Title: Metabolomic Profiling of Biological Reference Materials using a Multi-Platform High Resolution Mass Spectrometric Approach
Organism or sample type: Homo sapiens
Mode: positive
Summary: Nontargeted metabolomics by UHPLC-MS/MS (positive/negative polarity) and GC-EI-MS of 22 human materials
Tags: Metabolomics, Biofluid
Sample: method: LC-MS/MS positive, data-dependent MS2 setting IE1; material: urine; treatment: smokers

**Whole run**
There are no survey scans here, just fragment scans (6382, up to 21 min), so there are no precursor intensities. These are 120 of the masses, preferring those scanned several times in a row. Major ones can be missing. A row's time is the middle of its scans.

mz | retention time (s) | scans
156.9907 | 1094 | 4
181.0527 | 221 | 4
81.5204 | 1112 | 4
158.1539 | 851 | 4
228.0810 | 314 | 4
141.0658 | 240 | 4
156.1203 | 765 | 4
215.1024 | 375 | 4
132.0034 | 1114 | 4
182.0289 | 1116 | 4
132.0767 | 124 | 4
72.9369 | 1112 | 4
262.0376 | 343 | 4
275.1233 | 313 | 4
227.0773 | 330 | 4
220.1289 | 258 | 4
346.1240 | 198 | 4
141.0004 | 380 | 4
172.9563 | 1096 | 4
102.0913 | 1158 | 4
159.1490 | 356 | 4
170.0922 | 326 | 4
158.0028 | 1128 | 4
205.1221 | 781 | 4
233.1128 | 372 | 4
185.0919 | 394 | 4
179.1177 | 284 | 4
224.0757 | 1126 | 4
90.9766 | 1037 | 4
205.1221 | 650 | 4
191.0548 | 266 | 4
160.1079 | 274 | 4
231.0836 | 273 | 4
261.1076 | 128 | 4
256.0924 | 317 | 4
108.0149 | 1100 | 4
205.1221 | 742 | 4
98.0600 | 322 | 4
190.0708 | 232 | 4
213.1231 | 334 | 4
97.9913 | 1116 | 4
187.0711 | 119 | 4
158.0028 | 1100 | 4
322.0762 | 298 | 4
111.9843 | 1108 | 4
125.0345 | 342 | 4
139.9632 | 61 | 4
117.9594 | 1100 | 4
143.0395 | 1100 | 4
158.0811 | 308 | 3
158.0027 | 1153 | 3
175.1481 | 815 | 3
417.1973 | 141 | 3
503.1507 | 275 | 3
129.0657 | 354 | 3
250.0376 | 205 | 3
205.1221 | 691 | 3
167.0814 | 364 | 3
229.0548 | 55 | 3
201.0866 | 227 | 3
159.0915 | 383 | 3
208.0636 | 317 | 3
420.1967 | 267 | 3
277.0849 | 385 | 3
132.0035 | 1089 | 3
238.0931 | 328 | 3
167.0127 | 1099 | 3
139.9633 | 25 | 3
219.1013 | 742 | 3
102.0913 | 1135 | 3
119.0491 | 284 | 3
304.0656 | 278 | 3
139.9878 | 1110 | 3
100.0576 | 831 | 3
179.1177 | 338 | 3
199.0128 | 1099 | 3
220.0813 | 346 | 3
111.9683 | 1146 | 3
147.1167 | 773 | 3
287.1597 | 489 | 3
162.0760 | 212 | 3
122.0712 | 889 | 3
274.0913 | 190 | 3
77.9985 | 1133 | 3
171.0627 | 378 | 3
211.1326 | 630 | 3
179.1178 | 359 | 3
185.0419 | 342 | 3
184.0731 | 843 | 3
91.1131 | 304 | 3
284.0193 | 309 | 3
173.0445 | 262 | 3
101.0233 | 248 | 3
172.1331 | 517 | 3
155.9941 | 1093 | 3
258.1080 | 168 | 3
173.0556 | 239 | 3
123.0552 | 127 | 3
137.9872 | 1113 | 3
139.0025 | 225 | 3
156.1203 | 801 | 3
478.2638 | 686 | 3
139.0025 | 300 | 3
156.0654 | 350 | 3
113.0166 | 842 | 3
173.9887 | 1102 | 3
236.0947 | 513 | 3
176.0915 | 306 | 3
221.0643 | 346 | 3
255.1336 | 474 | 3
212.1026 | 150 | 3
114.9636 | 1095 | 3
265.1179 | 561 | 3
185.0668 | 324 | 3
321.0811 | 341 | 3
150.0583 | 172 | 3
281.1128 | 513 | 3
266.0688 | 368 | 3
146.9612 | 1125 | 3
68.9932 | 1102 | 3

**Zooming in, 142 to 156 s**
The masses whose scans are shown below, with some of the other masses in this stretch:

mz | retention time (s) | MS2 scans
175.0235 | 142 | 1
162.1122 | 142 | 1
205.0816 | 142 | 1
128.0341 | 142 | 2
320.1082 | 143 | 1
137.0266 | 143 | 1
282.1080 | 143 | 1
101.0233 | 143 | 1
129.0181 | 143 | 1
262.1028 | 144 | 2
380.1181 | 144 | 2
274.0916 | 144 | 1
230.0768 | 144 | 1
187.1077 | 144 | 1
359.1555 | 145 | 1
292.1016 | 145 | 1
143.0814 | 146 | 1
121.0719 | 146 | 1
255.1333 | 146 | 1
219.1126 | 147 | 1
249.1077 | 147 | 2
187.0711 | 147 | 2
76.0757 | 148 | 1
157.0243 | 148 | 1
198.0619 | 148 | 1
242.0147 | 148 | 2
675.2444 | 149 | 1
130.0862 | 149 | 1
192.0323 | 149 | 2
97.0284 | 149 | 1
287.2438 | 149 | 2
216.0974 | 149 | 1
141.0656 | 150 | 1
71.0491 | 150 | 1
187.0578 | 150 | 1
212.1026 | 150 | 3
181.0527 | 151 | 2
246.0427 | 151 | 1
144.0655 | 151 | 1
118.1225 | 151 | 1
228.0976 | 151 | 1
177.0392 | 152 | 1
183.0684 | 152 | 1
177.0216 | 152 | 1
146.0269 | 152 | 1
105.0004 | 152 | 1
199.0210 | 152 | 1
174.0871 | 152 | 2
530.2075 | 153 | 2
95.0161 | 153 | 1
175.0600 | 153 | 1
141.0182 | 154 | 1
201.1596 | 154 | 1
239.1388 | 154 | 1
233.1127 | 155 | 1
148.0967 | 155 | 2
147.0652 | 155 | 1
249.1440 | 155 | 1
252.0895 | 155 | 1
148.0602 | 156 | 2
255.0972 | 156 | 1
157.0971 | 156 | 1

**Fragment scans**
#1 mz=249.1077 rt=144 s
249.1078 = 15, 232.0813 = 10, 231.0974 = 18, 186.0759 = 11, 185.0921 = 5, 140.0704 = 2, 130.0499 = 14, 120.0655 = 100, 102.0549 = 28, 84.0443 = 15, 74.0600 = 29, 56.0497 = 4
Likely gamma-glutamylthreonine, CC(O)C(NC(=O)CCC(N)C(=O)O)C(=O)O (C9H16N2O6, [M+H]+). (p = 0.77). Likely class: Carboxylic acids and derivatives.
Ranked candidates for C9H16N2O6 [M+H]+: gamma-glutamylthreonine, CC(O)C(NC(=O)CCC(N)C(=O)O)C(=O)O 77% | other 23%
Peak formulas, by exact mass: 56.0497: C3H6N+ | 74.0600: C3H8NO+ | 84.0443: C4H6NO+ | 102.0549: C4H8NO2+ | 120.0655: C4H10NO3+ | 130.0499: C5H8NO3+ | 185.0921: C8H13N2O3+ loss of CH2O2 + H2O | 186.0759: C8H12NO4+ loss of CH5NO2 | 231.0974: C9H15N2O5+ loss of H2O | 232.0813: C9H14NO6+ loss of NH3 | 249.1078: C9H17N2O6+ (precursor)

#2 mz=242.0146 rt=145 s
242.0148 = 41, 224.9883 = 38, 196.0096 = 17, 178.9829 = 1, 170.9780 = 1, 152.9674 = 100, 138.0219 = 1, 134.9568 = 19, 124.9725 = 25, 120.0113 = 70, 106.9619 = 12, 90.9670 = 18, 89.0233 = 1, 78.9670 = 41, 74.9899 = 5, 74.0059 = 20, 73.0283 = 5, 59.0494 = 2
Likely 3-Mercaptolactate-cysteine disulfide, NC(CSSCC(O)C(=O)O)C(=O)O (C6H11NO5S2, [M+H]+). (p = 0.75). Likely class: Carboxylic acids and derivatives.
Ranked candidates for C6H11NO5S2 [M+H]+: 3-Mercaptolactate-cysteine disulfide, NC(CSSCC(O)C(=O)O)C(=O)O 75% | other 25%
Peak formulas, by exact mass: 73.0283: C3H5O2+ | 74.0059: C2H4NS+ | 74.9899: C2H3OS+ | 78.9670: CH3S2+ | 90.9670: C2H3S2+ | 106.9619: C2H3OS2+ | 120.0113: C3H6NO2S+ | 124.9725: C2H5O2S2+ | 134.9568: C3H3O2S2+ | 152.9674: C3H5O3S2+ loss of C3H7NO2 | 196.0096: C5H10NO3S2+ loss of CH2O2 | 224.9883: C6H9O5S2+ loss of NH3 | 242.0148: C6H12NO5S2+ (precursor)

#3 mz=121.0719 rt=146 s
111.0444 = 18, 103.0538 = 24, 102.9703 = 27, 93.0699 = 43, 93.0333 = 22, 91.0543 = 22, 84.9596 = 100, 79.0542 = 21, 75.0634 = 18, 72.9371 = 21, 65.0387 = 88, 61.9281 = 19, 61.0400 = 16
Tentative composition C2H9N4O2+. The call may need more than this one scan. Much of the strong signal is not assigned to this ion.

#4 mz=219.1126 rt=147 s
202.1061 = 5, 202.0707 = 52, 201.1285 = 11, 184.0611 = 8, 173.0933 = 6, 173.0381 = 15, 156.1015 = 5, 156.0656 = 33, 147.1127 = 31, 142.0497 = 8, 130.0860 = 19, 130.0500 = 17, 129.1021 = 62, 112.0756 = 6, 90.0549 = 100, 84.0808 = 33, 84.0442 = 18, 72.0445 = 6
Ion C12H15N2O2+, likely [M+H]+ of C12H14N2O2; structure open.

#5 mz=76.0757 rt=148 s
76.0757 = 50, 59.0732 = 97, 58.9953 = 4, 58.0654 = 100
Tentatively Trimethylamine N-oxide, C[N+](C)(C)[O-] (C3H9NO, [M+H]+). (p = 0.64). Likely class: Organonitrogen compounds.
Ranked candidates for C3H9NO [M+H]+: Trimethylamine N-oxide, C[N+](C)(C)[O-] 64% | other 36%
Peak formulas, by exact mass: 58.0654: C3H8N+ loss of H2O | 76.0757: C3H10NO+ (precursor)

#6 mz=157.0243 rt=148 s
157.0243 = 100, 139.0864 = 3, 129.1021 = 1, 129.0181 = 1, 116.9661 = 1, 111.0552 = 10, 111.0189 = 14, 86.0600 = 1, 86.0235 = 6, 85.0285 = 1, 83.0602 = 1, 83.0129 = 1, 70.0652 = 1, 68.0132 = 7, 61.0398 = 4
Ion C5H5N2O4+, likely [M+H]+ of C5H4N2O4; structure open. (p = 0.99). Likely class: Diazines.
Ranked candidates for C5H4N2O4 [M+H]+: Orotic acid, O=C(O)c1cc(O)nc(O)n1 31% | 5-hydroxy-6-oxo-1H-pyrimidine-2-carboxylic acid, O=C(O)c1ncc(O)c(=O)[nH]1 7% | 5,6-dioxo-1,4-dihydropyrazine-2-carboxylic acid, O=C(O)c1c[nH]c(=O)c(=O)[nH]1 3% | other 59%
Peak formulas, by exact mass: 68.0132: C3H2NO+ loss of C2H3NO3 | 83.0129: C4H3O2+ loss of CH2N2O2 | 85.0285: C4H5O2+ loss of CN2O2 | 86.0235: C3H4NO2+ loss of C2HNO2 | 111.0189: C4H3N2O2+ loss of CH2O2 | 157.0243: C5H5N2O4+ (precursor)

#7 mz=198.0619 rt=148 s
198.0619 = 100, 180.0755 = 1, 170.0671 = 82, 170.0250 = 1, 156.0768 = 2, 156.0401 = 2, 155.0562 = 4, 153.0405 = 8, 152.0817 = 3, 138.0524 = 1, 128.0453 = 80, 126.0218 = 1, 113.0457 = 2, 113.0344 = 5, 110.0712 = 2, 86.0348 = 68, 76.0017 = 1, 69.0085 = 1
Ion C6H8N5O3+, likely [M+H]+ of C6H7N5O3; structure open. (p = 0.95).
Ranked candidates for C6H7N5O3 [M+H]+: CN1C(=O)NC(=O)C12N=C(N)NC2=O 5% | CN1C(=O)NC2=NNC=NC2(O)C1=O 5% | other 90%
Peak formulas, by exact mass: 113.0344: C4H5N2O2+ loss of C2H3N3O | 128.0453: C4H6N3O2+ loss of C2H2N2O | 153.0405: C5H5N4O2+ loss of CH3NO | 155.0562: C5H7N4O2+ loss of HNCO | 170.0671: C5H8N5O2+ loss of CO | 198.0619: C6H8N5O3+ (precursor)

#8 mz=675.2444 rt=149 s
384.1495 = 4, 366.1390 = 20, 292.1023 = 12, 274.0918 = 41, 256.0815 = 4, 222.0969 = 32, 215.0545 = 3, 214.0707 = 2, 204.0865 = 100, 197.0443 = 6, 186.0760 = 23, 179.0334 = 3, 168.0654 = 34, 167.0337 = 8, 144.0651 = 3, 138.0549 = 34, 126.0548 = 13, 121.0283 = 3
C25H42N2O19, seen as [M+H]+. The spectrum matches 3'-SLN, C(O)(C(O)CO)C1OC(OC2C(O)C(CO)OC(OC3C(CO)OC(O)C(NC(C)=O)C3O)C2O)(C(=O)O)CC(O)C1NC(C)=O (MSI level 2). Alternative with the same formula: 6'-SLN (CC(=O)NC1C(O)OC(CO)C(OC2OC(COC3(C(=O)O)CC(O)C(NC(C)=O)C(C(O)C(O)CO)O3)C(O)C(O)C2O)C1O). Compound class: Organic oxygen compounds / Organooxygen compounds.
Peak formulas, by exact mass: 121.0283: C7H5O2+ | 126.0548: C6H8NO2+ | 138.0549: C7H8NO2+ | 144.0651: C6H10NO3+ | 167.0337: C8H7O4+ | 168.0654: C8H10NO3+ | 179.0334: C9H7O4+ | 186.0760: C8H12NO4+ | 197.0443: C9H9O5+ | 204.0865: C8H14NO5+ | 214.0707: C9H12NO5+ | 215.0545: C9H11O6+ | 222.0969: C8H16NO6+ | 256.0815: C11H14NO6+ | 274.0918: C11H16NO7+ | 292.1023: C11H18NO8+ | 366.1390: C14H24NO10+ | 384.1495: C14H26NO11+

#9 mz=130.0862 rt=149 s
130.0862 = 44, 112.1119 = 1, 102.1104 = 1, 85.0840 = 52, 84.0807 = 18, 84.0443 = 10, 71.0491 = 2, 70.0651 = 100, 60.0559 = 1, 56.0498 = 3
Ion C6H12NO2+, likely [M+H]+ of C6H11NO2; structure open. (p = 0.71).
Peak formulas, by exact mass: 70.0651: C4H8N+ loss of C2H4O2 | 84.0443: C4H6NO+ loss of C2H6O | 84.0807: C5H10N+ loss of CH2O2 | 130.0862: C6H12NO2+ (precursor)

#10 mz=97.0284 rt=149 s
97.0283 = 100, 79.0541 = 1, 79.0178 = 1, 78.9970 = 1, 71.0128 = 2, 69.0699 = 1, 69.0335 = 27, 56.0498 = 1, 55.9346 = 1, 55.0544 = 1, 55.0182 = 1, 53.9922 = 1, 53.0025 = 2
Ion C5H5O2+, likely [M+H]+ of C5H4O2; structure open. (p = 0.85).
Ranked candidates for C5H4O2 [M+H]+: 4-Pyrone, O=c1ccocc1 27% | 2,5-dioxabicyclo[4.1.0]hepta-1(6),3-diene, C1=COC2=C(C2)O1 5% | other 68%
Peak formulas, by exact mass: 53.0025: C3HO+ loss of C2H4O | 69.0335: C4H5O+ loss of CO | 71.0128: C3H3O2+ loss of C2H2 | 97.0283: C5H5O2+ (precursor)

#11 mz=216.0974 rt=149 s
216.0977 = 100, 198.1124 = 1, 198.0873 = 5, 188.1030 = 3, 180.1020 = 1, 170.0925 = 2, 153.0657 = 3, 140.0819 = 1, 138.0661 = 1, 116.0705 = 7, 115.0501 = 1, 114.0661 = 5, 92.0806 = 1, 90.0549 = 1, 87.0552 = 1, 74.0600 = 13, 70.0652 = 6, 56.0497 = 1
Tentative composition C8H14N3O4+. (p = 0.90). Likely class: Carboxylic acids and derivatives.
Peak formulas, by exact mass: 56.0497: C3H6N+ | 70.0652: C4H8N+ | 74.0600: C3H8NO+ | 87.0552: C3H7N2O+ | 90.0549: C3H8NO2+ | 114.0661: C4H8N3O+ | 115.0501: C4H7N2O2+ | 116.0705: C5H10NO2+ | 138.0661: C6H8N3O+ loss of C2H6O3 | 140.0819: C6H10N3O+ loss of C2H4O3 | 153.0657: C7H9N2O2+ loss of CH5NO2 | 170.0925: C7H12N3O2+ loss of CH2O2 | 188.1030: C7H14N3O3+ loss of CO | 198.0873: C8H12N3O3+ loss of H2O | 216.0977: C8H14N3O4+ (precursor)

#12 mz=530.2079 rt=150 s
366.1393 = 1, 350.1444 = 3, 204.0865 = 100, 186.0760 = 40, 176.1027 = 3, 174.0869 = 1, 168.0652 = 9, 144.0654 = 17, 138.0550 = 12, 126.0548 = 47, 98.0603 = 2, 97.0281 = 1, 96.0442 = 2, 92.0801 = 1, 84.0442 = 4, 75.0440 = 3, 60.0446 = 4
Ion C20H36NO15+, likely [M+H]+ of C20H35NO15; structure open. (p = 0.97). Likely class: Organooxygen compounds.
Ranked candidates for C20H35NO15 [M+H]+: Glycan A-Trisaccharide, CC(=O)NC1C(OC2C(O)C(CO)OC(O)C2OC2OC(C)C(O)C(O)C2O)OC(CO)C(O)C1O 21% | globo-H, CC(=O)NC1C(O)OC(CO)C(O)C1OC1OC(CO)C(O)C(O)C1OC1OC(C)C(O)C(O)C1O 10% | Glycan Le-X Trisaccharide, CC(=O)NC1C(O)OC(CO)C(OC2OC(CO)C(O)C(O)C2O)C1OC1OC(C)C(O)C(O)C1O 5% | Glycan Le-A Trisaccharide, CC(=O)NC1C(O)OC(CO)C(OC2OC(C)C(O)C(O)C2O)C1OC1OC(CO)C(O)C(O)C1O 4% | other 60%
Peak formulas, by exact mass: 60.0446: C2H6NO+ | 126.0548: C6H8NO2+ | 138.0550: C7H8NO2+ | 144.0654: C6H10NO3+ | 168.0652: C8H10NO3+ | 186.0760: C8H12NO4+ | 204.0865: C8H14NO5+

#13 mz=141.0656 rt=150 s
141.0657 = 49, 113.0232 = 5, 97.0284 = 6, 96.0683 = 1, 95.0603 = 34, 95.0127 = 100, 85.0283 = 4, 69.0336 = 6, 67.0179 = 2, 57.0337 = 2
The ion is C6H9N2O2+. (p = 1.00).
Peak formulas, by exact mass: 69.0336: C4H5O+ loss of C2H4N2O | 95.0127: C5H3O2+ loss of CH6N2 | 95.0603: C5H7N2+ loss of CH2O2 | 97.0284: C5H5O2+ loss of CH4N2 | 141.0657: C6H9N2O2+ (precursor)

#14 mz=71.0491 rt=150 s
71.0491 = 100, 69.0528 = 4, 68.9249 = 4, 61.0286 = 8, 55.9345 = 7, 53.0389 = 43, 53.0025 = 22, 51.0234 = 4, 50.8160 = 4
Tentative composition C4H7O+. May be an in-source fragment. (p = 0.87).
Peak formulas, by exact mass: 53.0389: C4H5+ loss of H2O | 71.0491: C4H7O+ (precursor)

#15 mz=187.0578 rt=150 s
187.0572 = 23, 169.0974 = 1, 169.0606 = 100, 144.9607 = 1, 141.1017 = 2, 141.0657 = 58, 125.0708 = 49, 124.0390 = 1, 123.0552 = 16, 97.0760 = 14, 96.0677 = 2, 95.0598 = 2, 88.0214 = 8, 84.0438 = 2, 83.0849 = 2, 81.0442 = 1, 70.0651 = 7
By mass alone: 141.0657 C6H9N2O2+, 123.0552 C6H7N2O+. No confident formula. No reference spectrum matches.

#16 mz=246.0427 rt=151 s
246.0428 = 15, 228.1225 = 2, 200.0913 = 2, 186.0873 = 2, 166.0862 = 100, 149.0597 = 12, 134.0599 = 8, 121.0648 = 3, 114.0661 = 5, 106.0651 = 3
Tentative composition C9H12NO5S+. (p = 0.78).
Peak formulas, by exact mass: 134.0599: C8H8NO+ | 149.0597: C9H9O2+ loss of H3NO3S | 166.0862: C9H12NO2+ loss of SO3 | 246.0428: C9H12NO5S+ (precursor)

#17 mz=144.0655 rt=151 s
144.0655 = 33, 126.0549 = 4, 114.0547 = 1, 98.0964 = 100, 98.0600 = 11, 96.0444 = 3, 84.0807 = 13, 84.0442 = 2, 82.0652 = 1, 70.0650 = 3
The ion is C6H10NO3+. May be an in-source fragment.

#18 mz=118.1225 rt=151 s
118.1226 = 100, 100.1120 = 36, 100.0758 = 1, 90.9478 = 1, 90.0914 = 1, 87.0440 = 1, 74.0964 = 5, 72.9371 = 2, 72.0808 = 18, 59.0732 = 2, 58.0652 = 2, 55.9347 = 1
Likely N,N-Diethylethanolamine, CCN(CC)CCO (C6H15NO, [M+H]+). (p = 0.73). Likely class: Organonitrogen compounds.
Ranked candidates for C6H15NO [M+H]+: N,N-Diethylethanolamine, CCN(CC)CCO 73% | other 27%
Peak formulas, by exact mass: 58.0652: C3H8N+ loss of C3H8O | 72.0808: C4H10N+ loss of C2H6O | 74.0964: C4H12N+ loss of C2H4O | 100.1120: C6H14N+ loss of H2O | 118.1226: C6H16NO+ (precursor)

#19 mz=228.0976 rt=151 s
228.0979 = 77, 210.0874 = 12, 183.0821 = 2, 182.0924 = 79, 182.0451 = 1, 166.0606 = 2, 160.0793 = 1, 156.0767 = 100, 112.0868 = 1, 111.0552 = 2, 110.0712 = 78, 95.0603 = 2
Likely 2-(1-carboxyethylamino)-3-(1H-imidazol-5-yl)propanoic acid, CC(NC(Cc1cnc[nH]1)C(=O)O)C(=O)O or a close isomer (C9H13N3O4, [M+H]+). (p = 0.81). Likely class: Carboxylic acids and derivatives.
Peak formulas, by exact mass: 110.0712: C5H8N3+ | 156.0767: C6H10N3O2+ loss of C3H4O2 | 182.0924: C8H12N3O2+ loss of CH2O2 | 210.0874: C9H12N3O3+ loss of H2O | 228.0979: C9H14N3O4+ (precursor)

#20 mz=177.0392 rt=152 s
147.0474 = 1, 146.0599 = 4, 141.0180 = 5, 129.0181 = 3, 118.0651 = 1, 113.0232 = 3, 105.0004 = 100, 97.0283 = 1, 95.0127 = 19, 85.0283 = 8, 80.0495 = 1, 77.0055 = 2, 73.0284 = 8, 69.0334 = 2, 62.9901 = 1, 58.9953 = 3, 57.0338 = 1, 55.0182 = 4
Ion C6H9O6+, likely [M+H]+ of C6H8O6; structure open. Much of the strong signal is not assigned to this ion.

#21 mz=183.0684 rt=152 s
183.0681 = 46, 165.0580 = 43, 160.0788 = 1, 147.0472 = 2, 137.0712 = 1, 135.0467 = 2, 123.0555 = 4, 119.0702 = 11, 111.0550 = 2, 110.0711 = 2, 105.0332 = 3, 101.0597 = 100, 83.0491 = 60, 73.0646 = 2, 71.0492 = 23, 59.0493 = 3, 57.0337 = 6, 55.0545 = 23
Ion C6H15O4S+, likely [M+H]+ of C6H14O4S; structure open. (p = 0.91).
Peak formulas, by exact mass: 55.0545: C4H7+ | 57.0337: C3H5O+ | 71.0492: C4H7O+ | 83.0491: C5H7O+ | 101.0597: C5H9O2+ | 119.0702: C5H11O3+ loss of CH4OS | 165.0580: C6H13O3S+ loss of H2O | 183.0681: C6H15O4S+ (precursor)

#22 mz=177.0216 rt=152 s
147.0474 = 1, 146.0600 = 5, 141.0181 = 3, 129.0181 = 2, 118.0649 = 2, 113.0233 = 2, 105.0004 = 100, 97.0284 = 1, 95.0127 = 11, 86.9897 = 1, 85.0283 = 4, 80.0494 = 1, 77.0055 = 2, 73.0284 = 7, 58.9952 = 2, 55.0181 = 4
Ion C6H9O4S+, likely [M+H]+ of C6H8O4S; structure open. (p = 0.79).
Peak formulas, by exact mass: 55.0181: C3H3O+ | 73.0284: C3H5O2+ | 95.0127: C5H3O2+ | 105.0004: C3H5O2S+ loss of C3H4O2

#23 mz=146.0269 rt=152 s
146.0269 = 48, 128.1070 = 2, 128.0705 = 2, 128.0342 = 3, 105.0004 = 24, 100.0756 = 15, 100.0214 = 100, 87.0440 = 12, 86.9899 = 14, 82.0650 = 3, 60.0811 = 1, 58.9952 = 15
The ion is C5H8NO2S+. (p = 1.00). Likely class: Carboxylic acids and derivatives. May be an in-source fragment.
Peak formulas, by exact mass: 58.9952: C2H3S+ loss of C3H5NO2 | 86.9899: C3H3OS+ loss of C2H5NO | 87.0440: C4H7O2+ loss of CHNS | 100.0214: C4H6NS+ loss of CH2O2 | 105.0004: C3H5O2S+ loss of C2H3N | 146.0269: C5H8NO2S+ (precursor)

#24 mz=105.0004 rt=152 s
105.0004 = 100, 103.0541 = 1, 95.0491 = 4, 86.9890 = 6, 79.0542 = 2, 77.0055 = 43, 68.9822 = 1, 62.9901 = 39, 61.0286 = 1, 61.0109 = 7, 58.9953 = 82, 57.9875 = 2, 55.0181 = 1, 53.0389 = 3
The ion is C3H5O2S+. (p = 1.00).
Peak formulas, by exact mass: 58.9953: C2H3S+ loss of CH2O2 | 61.0109: C2H5S+ loss of CO2 | 62.9901: CH3OS+ loss of C2H2O | 77.0055: C2H5OS+ loss of CO | 86.9890: C3H3OS+ loss of H2O | 105.0004: C3H5O2S+ (precursor)

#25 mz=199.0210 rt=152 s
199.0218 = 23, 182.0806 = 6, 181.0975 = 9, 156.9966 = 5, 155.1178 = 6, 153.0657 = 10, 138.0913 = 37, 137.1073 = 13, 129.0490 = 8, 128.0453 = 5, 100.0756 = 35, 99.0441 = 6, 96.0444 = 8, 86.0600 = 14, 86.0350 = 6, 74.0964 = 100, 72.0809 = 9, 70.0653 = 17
Elutes with scan 20, and the two masses fit one molecule, C6H8O6, as [M+H]+ there and [M+Na]+ here. Going by this scan only: By mass alone: 99.0441 C5H7O2+. No confident formula. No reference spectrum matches.

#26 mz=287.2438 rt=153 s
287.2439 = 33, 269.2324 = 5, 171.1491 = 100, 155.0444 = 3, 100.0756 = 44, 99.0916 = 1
Likely N1,N12-Diacetylspermine, CC(=O)NCCCNCCCCNCCCNC(C)=O (C14H30N4O2, [M+H]+). (p = 0.72). Likely class: Carboximidic acids and derivatives.
Ranked candidates for C14H30N4O2 [M+H]+: N1,N12-Diacetylspermine, CC(=O)NCCCNCCCCNCCCNC(C)=O 72% | other 28%
Peak formulas, by exact mass: 100.0756: C5H10NO+ | 171.1491: C9H19N2O+ | 287.2439: C14H31N4O2+ (precursor)

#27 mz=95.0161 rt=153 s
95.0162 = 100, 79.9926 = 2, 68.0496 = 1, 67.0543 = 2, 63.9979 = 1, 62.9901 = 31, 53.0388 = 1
The ion is C2H7O2S+. (p = 0.98).
Peak formulas, by exact mass: 62.9901: CH3OS+ loss of CH4O | 95.0162: C2H7O2S+ (precursor)

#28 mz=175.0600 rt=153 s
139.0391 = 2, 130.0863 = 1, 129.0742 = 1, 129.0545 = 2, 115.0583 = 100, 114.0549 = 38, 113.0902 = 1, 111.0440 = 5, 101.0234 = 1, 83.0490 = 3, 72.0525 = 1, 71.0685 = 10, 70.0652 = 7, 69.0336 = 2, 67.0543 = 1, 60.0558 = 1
Tentative composition C7H11O5+. Much of the strong signal is not assigned to this ion.

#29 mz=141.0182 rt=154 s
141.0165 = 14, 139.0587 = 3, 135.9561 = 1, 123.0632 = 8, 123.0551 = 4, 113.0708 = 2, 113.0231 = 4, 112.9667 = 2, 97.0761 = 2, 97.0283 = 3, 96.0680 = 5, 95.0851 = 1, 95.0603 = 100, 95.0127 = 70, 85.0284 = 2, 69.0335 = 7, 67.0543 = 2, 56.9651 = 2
Comes out with scan 20, and the two masses fit one molecule, C6H8O6, as [M+H]+ there and [M+H-2H2O]+ here. So this ion is probably C6H5O4+.

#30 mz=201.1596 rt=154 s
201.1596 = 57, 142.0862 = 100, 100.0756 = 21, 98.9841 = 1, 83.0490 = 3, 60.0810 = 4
The ion is C10H21N2O2+. (p = 0.98).
Ranked candidates for C10H21N2O2 [M]+: CC(=O)CC(C[N+](C)(C)C)NC(C)=O (in silico) 14% | CC(=O)NC(=O)CCCC[N+](C)(C)C (in silico) 5% | other 81%
Peak formulas, by exact mass: 100.0756: C5H10NO+ | 142.0862: C7H12NO2+ loss of C3H9N | 201.1596: C10H21N2O2+ (precursor)

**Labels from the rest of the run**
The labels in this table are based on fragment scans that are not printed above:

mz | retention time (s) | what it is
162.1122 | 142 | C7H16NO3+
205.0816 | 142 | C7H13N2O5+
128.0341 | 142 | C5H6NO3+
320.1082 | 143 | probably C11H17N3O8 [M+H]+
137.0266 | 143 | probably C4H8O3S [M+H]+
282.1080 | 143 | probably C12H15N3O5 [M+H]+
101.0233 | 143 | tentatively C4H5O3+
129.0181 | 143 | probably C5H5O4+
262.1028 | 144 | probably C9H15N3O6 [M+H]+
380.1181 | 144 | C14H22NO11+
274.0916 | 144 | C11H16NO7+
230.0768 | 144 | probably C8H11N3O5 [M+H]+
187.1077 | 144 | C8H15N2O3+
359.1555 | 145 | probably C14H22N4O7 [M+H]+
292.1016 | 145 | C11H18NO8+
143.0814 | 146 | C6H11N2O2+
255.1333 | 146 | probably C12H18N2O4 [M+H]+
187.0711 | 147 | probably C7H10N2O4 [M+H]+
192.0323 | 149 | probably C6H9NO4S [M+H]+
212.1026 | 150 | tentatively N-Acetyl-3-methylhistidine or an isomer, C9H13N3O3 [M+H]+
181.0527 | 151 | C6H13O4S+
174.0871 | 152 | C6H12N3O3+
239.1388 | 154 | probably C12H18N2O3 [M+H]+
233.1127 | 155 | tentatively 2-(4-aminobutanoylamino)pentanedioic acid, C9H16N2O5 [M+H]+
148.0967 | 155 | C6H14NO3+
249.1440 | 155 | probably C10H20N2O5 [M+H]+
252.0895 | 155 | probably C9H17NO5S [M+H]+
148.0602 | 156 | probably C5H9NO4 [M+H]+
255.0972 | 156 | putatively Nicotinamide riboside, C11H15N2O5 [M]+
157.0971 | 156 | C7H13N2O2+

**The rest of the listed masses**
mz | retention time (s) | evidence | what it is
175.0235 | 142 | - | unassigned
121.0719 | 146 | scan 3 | tentatively C2H9N4O2+ (the spectrum may be mixed)
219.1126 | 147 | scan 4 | probably C12H14N2O2 [M+H]+
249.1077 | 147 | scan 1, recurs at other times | likely gamma-glutamylthreonine, C9H16N2O6 [M+H]+ (perhaps background, or a peak's tail)
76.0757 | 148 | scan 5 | tentatively Trimethylamine N-oxide, C3H9NO [M+H]+
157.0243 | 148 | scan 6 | probably C5H4N2O4 [M+H]+
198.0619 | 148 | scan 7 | probably C6H7N5O3 [M+H]+
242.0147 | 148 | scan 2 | likely 3-Mercaptolactate-cysteine disulfide, C6H11NO5S2 [M+H]+
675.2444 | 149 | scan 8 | putatively 3'-SLN or an isomer, C25H42N2O19 [M+H]+
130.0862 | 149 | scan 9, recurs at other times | probably C6H11NO2 [M+H]+ (perhaps background, or a peak's tail)
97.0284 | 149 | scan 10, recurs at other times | probably C5H4O2 [M+H]+ (perhaps background, or a peak's tail)
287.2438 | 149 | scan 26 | likely N1,N12-Diacetylspermine, C14H30N4O2 [M+H]+
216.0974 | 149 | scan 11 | tentatively C8H14N3O4+
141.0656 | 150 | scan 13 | C6H9N2O2+
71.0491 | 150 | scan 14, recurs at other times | tentatively C4H7O+ (perhaps background, or a peak's tail)
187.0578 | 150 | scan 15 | unassigned
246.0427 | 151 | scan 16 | tentatively C9H12NO5S+
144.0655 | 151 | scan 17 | probably C6H10NO3+
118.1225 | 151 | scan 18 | likely N,N-Diethylethanolamine, C6H15NO [M+H]+, usually a lab contaminant
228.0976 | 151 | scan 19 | likely 2-(1-carboxyethylamino)-3-(1H-imidazol-5-yl)propanoic acid or an isomer, C9H13N3O4 [M+H]+
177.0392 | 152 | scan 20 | probably C6H8O6 [M+H]+ (the spectrum may be mixed)
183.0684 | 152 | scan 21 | probably C6H14O4S [M+H]+
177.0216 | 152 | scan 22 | probably C6H8O4S [M+H]+
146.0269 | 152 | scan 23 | C5H8NO2S+
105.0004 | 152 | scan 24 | C3H5O2S+
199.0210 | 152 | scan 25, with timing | probably [M+Na]+ of the molecule that gives 177.0392 (C6H8O6)
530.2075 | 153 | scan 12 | probably C20H35NO15 [M+H]+
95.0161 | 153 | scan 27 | C2H7O2S+
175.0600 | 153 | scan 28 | tentatively C7H11O5+ (the spectrum may be mixed)
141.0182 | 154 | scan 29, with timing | probably [M+H-2H2O]+ of the molecule that gives 177.0392 (C6H8O6)
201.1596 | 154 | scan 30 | C10H21N2O2+
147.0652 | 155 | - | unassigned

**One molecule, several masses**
- At 152 s, 3 masses probably come from one molecule, C6H8O6: 177.0392 [M+H]+, 199.0210 [M+Na]+ and 141.0182 [M+H-2H2O]+.